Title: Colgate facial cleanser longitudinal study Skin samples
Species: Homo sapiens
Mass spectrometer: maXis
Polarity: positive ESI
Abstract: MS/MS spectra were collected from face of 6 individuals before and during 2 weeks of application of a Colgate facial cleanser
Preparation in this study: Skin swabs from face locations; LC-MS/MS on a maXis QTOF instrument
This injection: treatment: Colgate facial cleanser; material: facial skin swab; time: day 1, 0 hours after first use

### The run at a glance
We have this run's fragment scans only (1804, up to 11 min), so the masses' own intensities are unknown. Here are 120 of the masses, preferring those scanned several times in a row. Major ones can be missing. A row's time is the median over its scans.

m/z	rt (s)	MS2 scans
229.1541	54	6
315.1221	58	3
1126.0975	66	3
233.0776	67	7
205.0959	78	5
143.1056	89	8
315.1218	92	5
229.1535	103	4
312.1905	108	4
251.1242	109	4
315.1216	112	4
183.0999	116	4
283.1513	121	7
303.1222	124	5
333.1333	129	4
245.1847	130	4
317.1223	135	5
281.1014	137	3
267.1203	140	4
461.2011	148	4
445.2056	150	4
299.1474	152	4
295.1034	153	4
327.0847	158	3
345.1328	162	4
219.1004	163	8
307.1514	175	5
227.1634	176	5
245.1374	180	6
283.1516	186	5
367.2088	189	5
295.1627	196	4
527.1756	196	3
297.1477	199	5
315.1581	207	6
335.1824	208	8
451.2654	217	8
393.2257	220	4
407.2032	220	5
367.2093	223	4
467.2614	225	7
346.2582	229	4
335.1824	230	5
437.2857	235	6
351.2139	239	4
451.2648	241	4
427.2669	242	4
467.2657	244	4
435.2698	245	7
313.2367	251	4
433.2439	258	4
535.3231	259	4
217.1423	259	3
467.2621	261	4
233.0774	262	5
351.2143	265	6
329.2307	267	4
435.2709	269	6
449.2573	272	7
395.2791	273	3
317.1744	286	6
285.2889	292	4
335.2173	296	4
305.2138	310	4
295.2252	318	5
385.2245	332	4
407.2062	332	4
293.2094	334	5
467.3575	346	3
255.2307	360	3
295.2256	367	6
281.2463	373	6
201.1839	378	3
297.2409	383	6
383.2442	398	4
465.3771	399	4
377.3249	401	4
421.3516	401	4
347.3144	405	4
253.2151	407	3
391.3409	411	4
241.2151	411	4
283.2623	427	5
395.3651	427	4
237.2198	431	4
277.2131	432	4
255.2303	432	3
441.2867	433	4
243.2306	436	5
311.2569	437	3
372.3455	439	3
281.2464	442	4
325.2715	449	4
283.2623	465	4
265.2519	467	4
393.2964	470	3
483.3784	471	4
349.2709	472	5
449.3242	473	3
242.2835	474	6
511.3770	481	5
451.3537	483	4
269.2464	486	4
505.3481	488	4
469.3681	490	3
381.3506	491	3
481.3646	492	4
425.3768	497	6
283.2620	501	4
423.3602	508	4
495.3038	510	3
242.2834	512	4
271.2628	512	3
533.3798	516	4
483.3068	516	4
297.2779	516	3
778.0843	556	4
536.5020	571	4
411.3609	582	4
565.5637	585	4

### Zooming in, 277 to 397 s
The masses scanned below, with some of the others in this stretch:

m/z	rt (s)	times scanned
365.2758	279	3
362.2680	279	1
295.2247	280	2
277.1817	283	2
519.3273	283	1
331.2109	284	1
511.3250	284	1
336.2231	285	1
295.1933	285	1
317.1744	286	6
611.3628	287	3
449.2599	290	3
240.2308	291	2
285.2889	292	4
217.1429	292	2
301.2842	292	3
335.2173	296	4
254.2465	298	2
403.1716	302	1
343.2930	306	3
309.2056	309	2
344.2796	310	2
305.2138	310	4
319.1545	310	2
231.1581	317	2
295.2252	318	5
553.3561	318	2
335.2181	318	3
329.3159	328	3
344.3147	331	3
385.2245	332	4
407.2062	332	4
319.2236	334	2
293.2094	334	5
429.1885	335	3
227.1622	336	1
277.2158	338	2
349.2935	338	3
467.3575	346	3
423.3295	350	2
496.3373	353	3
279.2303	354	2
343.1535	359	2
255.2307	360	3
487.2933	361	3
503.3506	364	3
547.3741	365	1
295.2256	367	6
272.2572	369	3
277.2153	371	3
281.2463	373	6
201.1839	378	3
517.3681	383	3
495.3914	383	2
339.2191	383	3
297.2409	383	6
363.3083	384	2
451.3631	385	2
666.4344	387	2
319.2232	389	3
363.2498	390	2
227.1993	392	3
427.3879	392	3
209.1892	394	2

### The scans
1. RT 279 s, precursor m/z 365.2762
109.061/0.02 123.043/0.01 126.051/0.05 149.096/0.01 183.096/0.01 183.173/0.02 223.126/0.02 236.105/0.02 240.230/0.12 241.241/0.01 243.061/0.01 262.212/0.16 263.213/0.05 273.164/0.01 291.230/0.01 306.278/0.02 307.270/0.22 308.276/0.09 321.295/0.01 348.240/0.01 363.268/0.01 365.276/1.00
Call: Likely Lauramidopropyl betaine, CCCCCCCCCCCC(=O)NCCC[N+](C)(C)CC(=O)[O-] or a close isomer (C19H38N2O3, [M+Na]+).
Assigned peaks:
123.043 C7H7O2+
126.051 C4H9NNaO2+
149.096 C10H13O+
183.173 C12H23O+
240.230 C15H30NO+
262.212 C15H29NNaO+
306.278 C18H37NNaO+
307.270 C17H36N2NaO+
365.276 C19H38N2NaO3+ (precursor)

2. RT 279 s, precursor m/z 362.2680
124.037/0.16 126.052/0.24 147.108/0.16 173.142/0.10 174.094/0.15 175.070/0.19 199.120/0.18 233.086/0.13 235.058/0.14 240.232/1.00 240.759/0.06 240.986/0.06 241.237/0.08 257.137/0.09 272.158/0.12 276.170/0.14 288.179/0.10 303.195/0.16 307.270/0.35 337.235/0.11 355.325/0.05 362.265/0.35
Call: Ion formula probably C22H36NO3+.

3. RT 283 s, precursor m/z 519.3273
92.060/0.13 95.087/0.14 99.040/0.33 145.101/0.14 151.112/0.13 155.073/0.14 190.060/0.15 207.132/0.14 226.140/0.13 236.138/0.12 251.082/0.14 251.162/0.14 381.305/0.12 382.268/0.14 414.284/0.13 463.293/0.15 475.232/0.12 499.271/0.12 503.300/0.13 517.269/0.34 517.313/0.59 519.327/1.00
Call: Ion formula probably C28H48NaO7+. This scan alone may not settle the call.

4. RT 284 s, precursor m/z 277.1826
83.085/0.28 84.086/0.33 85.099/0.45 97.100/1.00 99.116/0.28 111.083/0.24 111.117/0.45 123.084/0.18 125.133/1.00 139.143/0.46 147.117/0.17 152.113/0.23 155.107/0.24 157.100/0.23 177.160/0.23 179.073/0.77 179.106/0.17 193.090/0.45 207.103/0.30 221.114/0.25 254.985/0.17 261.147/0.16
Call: Ion formula probably C14H29O3S+.

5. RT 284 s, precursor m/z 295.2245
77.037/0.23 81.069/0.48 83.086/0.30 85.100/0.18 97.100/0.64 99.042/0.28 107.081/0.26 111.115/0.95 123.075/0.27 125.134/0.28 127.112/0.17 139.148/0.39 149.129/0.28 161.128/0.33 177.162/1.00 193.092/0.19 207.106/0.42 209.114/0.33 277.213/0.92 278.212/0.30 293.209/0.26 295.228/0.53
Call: Ion formula C18H31O3+; adduct and structure open. This scan alone may not settle the call. Much of the strong signal is not assigned to this ion.

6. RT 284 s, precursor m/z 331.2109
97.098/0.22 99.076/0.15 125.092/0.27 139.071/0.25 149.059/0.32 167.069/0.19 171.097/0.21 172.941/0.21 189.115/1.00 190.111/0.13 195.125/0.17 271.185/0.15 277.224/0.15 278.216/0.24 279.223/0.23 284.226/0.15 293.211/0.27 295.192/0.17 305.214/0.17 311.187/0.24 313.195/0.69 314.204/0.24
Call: Ion formula probably C17H31O6+. The call may need more than this one scan. Much of the strong signal is not assigned to this ion.

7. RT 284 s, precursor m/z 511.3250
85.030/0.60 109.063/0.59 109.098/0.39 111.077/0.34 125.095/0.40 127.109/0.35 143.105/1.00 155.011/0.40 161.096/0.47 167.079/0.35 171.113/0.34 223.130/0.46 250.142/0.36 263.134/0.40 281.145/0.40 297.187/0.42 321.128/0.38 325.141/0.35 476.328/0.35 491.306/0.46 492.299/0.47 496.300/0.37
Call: No confident formula. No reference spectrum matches.

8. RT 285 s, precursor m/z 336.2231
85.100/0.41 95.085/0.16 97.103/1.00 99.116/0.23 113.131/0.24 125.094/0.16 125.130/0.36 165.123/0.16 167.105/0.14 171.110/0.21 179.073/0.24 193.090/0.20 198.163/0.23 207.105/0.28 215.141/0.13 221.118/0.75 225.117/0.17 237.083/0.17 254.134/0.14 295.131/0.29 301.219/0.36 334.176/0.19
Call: Fragments with one fitting formula: 165.123 C6H17N2O3+, 113.131 C8H17+, 99.116 C7H15+, 85.100 C6H13+. No confident formula. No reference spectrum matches.

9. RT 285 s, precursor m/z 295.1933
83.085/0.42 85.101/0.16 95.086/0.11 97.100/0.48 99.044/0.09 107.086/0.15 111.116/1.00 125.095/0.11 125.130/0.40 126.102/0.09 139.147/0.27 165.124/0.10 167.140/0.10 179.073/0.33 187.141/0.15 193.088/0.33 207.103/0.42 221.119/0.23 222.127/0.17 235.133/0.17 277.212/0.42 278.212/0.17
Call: Ion formula probably C14H31O4S+.
Chance of each structure for C14H30O4S [M+H]+:
sodium-tetradecyl-sulfate, CCCCC(CC)CCC(CC(C)C)OS(=O)(=O)O: 0.24
2-hydroxytetradecane-1-sulfonic acid, CCCCCCCCCCCCC(O)CS(=O)(=O)O: 0.04
6-hydroxytetradecane-1-sulfonic acid, CCCCCCCCC(O)CCCCCS(=O)(=O)O: 0.03
other: 0.69
Assigned peaks:
83.085 C6H11+
85.101 C6H13+
95.086 C7H11+
97.100 C7H13+
99.044 C5H7O2+
107.086 C8H11+
111.116 C8H15+
125.095 C8H13O+
139.147 C10H19+
179.073 C7H15O3S+
193.088 C8H17O3S+
207.103 C9H19O3S+
221.119 C10H21O3S+

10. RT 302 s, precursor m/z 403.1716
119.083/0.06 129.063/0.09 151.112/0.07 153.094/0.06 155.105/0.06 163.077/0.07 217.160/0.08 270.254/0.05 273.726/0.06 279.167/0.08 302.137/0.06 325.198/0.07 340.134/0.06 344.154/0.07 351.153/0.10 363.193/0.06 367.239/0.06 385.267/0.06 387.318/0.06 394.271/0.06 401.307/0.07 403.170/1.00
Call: Ion formula probably C20H28NaO7+.

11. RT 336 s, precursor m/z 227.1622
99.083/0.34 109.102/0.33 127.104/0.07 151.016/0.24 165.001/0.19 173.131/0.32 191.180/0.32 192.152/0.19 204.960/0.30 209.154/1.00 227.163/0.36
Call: Precursor loses 3 H2O to 173.131. No confident formula. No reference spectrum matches.

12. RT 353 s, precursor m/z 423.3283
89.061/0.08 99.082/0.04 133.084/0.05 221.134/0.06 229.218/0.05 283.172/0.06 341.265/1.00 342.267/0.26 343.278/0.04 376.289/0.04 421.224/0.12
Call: Ion formula probably C22H47O7+. This scan alone may not settle the call. Much of the strong signal is not assigned to this ion.

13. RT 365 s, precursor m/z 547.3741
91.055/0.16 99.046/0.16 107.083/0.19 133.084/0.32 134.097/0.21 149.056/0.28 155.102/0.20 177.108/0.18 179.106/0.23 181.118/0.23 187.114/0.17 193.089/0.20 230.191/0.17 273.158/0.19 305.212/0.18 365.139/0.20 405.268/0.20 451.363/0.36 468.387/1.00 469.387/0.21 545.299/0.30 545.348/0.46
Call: Fragments with one fitting formula: 134.097 C9H12N+, 91.055 C7H7+. Often a marker: 91.055 (benzyl or tropylium); isomers are possible. No confident formula. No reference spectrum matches.

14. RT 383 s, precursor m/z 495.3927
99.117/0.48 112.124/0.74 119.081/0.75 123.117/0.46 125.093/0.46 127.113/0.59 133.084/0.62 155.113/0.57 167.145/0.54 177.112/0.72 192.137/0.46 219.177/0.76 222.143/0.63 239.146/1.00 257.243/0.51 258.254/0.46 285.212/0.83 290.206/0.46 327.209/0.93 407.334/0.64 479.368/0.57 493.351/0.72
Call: Ion formula probably C26H55O8+. This scan alone may not settle the call. Much of the strong signal is not assigned to this ion.

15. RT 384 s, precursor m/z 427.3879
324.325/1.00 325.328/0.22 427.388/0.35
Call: [M+H]+ of C25H50N2O3; a weak lead is carboxymethyl-dimethyl-[3-(octadecanoylamino)propyl]azanium, CCCCCCCCCCCCCCCCCC(=O)NCCC[N+](C)(C)CC(=O)[O-] or something close to it.
Assigned peaks:
324.325 C21H42NO+
427.388 C25H51N2O3+ (precursor)

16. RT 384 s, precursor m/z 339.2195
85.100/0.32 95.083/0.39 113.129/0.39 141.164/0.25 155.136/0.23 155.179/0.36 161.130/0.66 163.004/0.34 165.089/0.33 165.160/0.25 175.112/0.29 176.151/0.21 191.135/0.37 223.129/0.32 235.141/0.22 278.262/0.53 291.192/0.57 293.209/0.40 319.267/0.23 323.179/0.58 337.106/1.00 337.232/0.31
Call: Ion formula probably C16H35O5S+. This scan alone may not settle the call. Much of the strong signal is not assigned to this ion.

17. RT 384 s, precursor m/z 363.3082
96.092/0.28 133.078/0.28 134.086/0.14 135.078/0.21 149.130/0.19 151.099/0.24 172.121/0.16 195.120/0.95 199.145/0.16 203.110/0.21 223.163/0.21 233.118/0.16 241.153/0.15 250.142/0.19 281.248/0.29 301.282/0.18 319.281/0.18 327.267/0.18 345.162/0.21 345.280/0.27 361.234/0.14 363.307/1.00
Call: Ion formula probably C20H43O5+. This scan alone may not settle the call. Much of the strong signal is not assigned to this ion.

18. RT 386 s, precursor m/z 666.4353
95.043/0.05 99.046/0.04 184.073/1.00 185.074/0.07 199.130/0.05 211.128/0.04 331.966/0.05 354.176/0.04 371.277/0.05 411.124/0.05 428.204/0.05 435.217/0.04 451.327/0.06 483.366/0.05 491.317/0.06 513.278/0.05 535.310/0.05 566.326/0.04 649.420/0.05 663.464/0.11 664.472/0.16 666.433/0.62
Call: Ion formula probably C33H65NO10P+. Class: Glycerophospholipids.
Assigned peaks:
184.073 C5H15NO4P+
371.277 C21H39O5+
428.204 C17H35NO9P+
435.217 C20H36O8P+
483.366 C28H51O6+
513.278 C23H46O10P+
666.433 C33H65NO10P+ (precursor)

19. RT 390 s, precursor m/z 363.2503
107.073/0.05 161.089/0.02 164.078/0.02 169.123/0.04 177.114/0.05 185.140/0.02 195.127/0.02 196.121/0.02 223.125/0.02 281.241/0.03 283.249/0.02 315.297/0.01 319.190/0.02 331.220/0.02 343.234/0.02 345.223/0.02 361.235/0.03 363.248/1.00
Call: Ion formula probably C20H36NaO4+. This scan alone may not settle the call.

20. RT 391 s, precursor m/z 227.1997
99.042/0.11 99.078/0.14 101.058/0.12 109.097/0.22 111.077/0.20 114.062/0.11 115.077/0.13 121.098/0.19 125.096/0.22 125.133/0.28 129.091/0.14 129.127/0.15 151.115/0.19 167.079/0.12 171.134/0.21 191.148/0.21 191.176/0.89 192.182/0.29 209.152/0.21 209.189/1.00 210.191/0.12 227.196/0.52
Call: Precursor loses H2O to 209.189. Fragments with one fitting formula: 125.133 C9H17+. No confident formula. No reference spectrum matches.

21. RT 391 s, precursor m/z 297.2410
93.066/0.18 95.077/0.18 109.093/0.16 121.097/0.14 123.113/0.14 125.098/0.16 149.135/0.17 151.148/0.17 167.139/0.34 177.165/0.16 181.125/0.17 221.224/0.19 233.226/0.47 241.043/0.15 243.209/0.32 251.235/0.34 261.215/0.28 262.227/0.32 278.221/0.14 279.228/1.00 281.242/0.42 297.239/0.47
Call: Ion formula C18H33O3+; adduct and structure open.

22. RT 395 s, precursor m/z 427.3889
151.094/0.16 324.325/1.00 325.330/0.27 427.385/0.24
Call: Ion C25H51N2O3+, likely [M+H]+ of C25H50N2O3; structure open.
Chance of each structure for C25H50N2O3 [M+H]+:
carboxymethyl-dimethyl-[3-(octadecanoylamino)propyl]azanium, CCCCCCCCCCCCCCCCCC(=O)NCCC[N+](C)(C)CC(=O)[O-]: 0.24
CC(C)CCCCCCCCCCCCCCC(=O)NCCC[N+](C)(C)CC(=O)[O-]: 0.04
other: 0.72
Assigned peaks:
324.325 C21H42NO+
427.385 C25H51N2O3+ (precursor)

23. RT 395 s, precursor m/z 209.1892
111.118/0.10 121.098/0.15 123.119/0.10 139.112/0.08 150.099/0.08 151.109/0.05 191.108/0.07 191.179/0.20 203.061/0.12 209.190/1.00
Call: Ion C14H25O+, likely [M+H]+ of C14H24O; structure open.

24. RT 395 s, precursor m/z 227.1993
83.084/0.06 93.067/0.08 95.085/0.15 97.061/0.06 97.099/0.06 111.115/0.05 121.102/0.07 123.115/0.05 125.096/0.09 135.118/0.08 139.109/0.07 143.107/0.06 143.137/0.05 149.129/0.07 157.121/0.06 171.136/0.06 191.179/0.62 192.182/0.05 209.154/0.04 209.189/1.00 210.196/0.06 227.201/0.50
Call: [M+H]+ of C14H26O2; a weak lead is delta-Tetradecalactone, CCCCCCCCCC1CCCC(=O)O1 or something close to it.
Chance of each structure for C14H26O2 [M+H]+:
delta-Tetradecalactone, CCCCCCCCCC1CCCC(=O)O1: 0.36
gamma-Tetradecalactone, CCCCCCCCCCC1CCC(=O)O1: 0.07
8-heptyloxocan-2-one, CCCCCCCC1CCCCCC(=O)O1: 0.04
other: 0.53
Assigned peaks:
95.085 C7H11+
111.115 C8H15+
121.102 C9H13+
125.096 C8H13O+
143.107 C8H15O2+
157.121 C9H17O2+
171.136 C10H19O2+
191.179 C14H23+
209.189 C14H25O+
227.201 C14H27O2+ (precursor)

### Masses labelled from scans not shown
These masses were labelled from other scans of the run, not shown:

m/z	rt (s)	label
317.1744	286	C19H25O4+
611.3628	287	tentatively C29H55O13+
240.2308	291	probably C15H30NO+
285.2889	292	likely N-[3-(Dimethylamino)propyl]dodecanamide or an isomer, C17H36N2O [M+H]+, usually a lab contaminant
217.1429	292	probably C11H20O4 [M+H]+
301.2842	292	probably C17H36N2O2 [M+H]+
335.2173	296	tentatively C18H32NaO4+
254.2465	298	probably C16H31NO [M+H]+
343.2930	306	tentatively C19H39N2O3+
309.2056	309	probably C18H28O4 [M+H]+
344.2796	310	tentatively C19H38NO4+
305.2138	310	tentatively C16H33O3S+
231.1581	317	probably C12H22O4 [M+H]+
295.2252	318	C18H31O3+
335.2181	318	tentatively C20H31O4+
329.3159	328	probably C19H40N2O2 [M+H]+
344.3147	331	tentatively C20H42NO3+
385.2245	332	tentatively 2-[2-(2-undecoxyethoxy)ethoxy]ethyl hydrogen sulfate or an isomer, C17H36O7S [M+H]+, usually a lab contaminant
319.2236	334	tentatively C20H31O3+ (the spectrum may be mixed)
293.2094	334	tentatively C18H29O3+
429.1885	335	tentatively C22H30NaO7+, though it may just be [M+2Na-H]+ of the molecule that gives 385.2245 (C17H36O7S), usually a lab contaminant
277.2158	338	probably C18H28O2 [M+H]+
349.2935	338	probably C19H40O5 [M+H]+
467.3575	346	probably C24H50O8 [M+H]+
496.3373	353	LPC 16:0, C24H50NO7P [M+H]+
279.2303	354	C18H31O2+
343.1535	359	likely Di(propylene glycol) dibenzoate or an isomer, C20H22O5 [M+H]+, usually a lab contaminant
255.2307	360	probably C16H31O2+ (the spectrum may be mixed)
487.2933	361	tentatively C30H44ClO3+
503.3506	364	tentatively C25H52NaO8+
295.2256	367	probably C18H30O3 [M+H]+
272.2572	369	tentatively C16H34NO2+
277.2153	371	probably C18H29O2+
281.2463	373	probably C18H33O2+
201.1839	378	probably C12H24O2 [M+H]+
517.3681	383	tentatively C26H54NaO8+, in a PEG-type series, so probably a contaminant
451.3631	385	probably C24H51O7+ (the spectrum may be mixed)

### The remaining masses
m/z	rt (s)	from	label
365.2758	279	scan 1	likely Lauramidopropyl betaine or an isomer, C19H38N2O3 [M+Na]+, usually a lab contaminant
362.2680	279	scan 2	tentatively C22H36NO3+
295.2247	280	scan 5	probably C18H31O3+ (the spectrum may be mixed)
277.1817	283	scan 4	tentatively C14H29O3S+
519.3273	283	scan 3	tentatively C28H48NaO7+
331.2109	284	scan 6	tentatively C17H31O6+ (the spectrum may be mixed)
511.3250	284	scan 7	unknown
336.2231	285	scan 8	unknown
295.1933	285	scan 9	tentatively C14H31O4S+
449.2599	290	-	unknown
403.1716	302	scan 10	tentatively C20H28NaO7+
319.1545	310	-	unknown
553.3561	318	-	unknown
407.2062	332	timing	probably [M+Na]+ of the molecule that gives 385.2245 (C17H36O7S), usually a lab contaminant
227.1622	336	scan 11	unknown
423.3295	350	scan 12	tentatively C22H47O7+ (the spectrum may be mixed)
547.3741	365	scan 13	unknown
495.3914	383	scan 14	tentatively C26H55O8+ (the spectrum may be mixed)
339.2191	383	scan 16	tentatively C16H35O5S+ (the spectrum may be mixed)
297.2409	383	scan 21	probably C18H33O3+, in a PEG-type series, so probably a contaminant
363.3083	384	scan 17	tentatively C20H43O5+ (the spectrum may be mixed)
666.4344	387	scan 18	tentatively C33H65NO10P+
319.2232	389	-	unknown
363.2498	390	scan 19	tentatively C20H36NaO4+
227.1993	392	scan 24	tentatively delta-Tetradecalactone or an isomer, C14H26O2 [M+H]+
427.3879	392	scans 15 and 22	tentatively carboxymethyl-dimethyl-[3-(octadecanoylamino)propyl]azanium or an isomer, C25H50N2O3 [M+H]+, usually a lab contaminant
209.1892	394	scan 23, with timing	probably [M+H-H2O]+ of the molecule that gives 227.1993 (tentatively delta-Tetradecalactone or an isomer)

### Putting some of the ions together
- At 332 s, 2 masses probably come from one molecule, tentatively 2-[2-(2-undecoxyethoxy)ethoxy]ethyl hydrogen sulfate or an isomer (C17H36O7S), usually a lab contaminant: 385.2245 [M+H]+ and 407.2062 [M+Na]+.
- At 392 s, 2 masses probably come from one molecule, tentatively delta-Tetradecalactone or an isomer (C14H26O2): 227.1993 [M+H]+ and 209.1892 [M+H-H2O]+.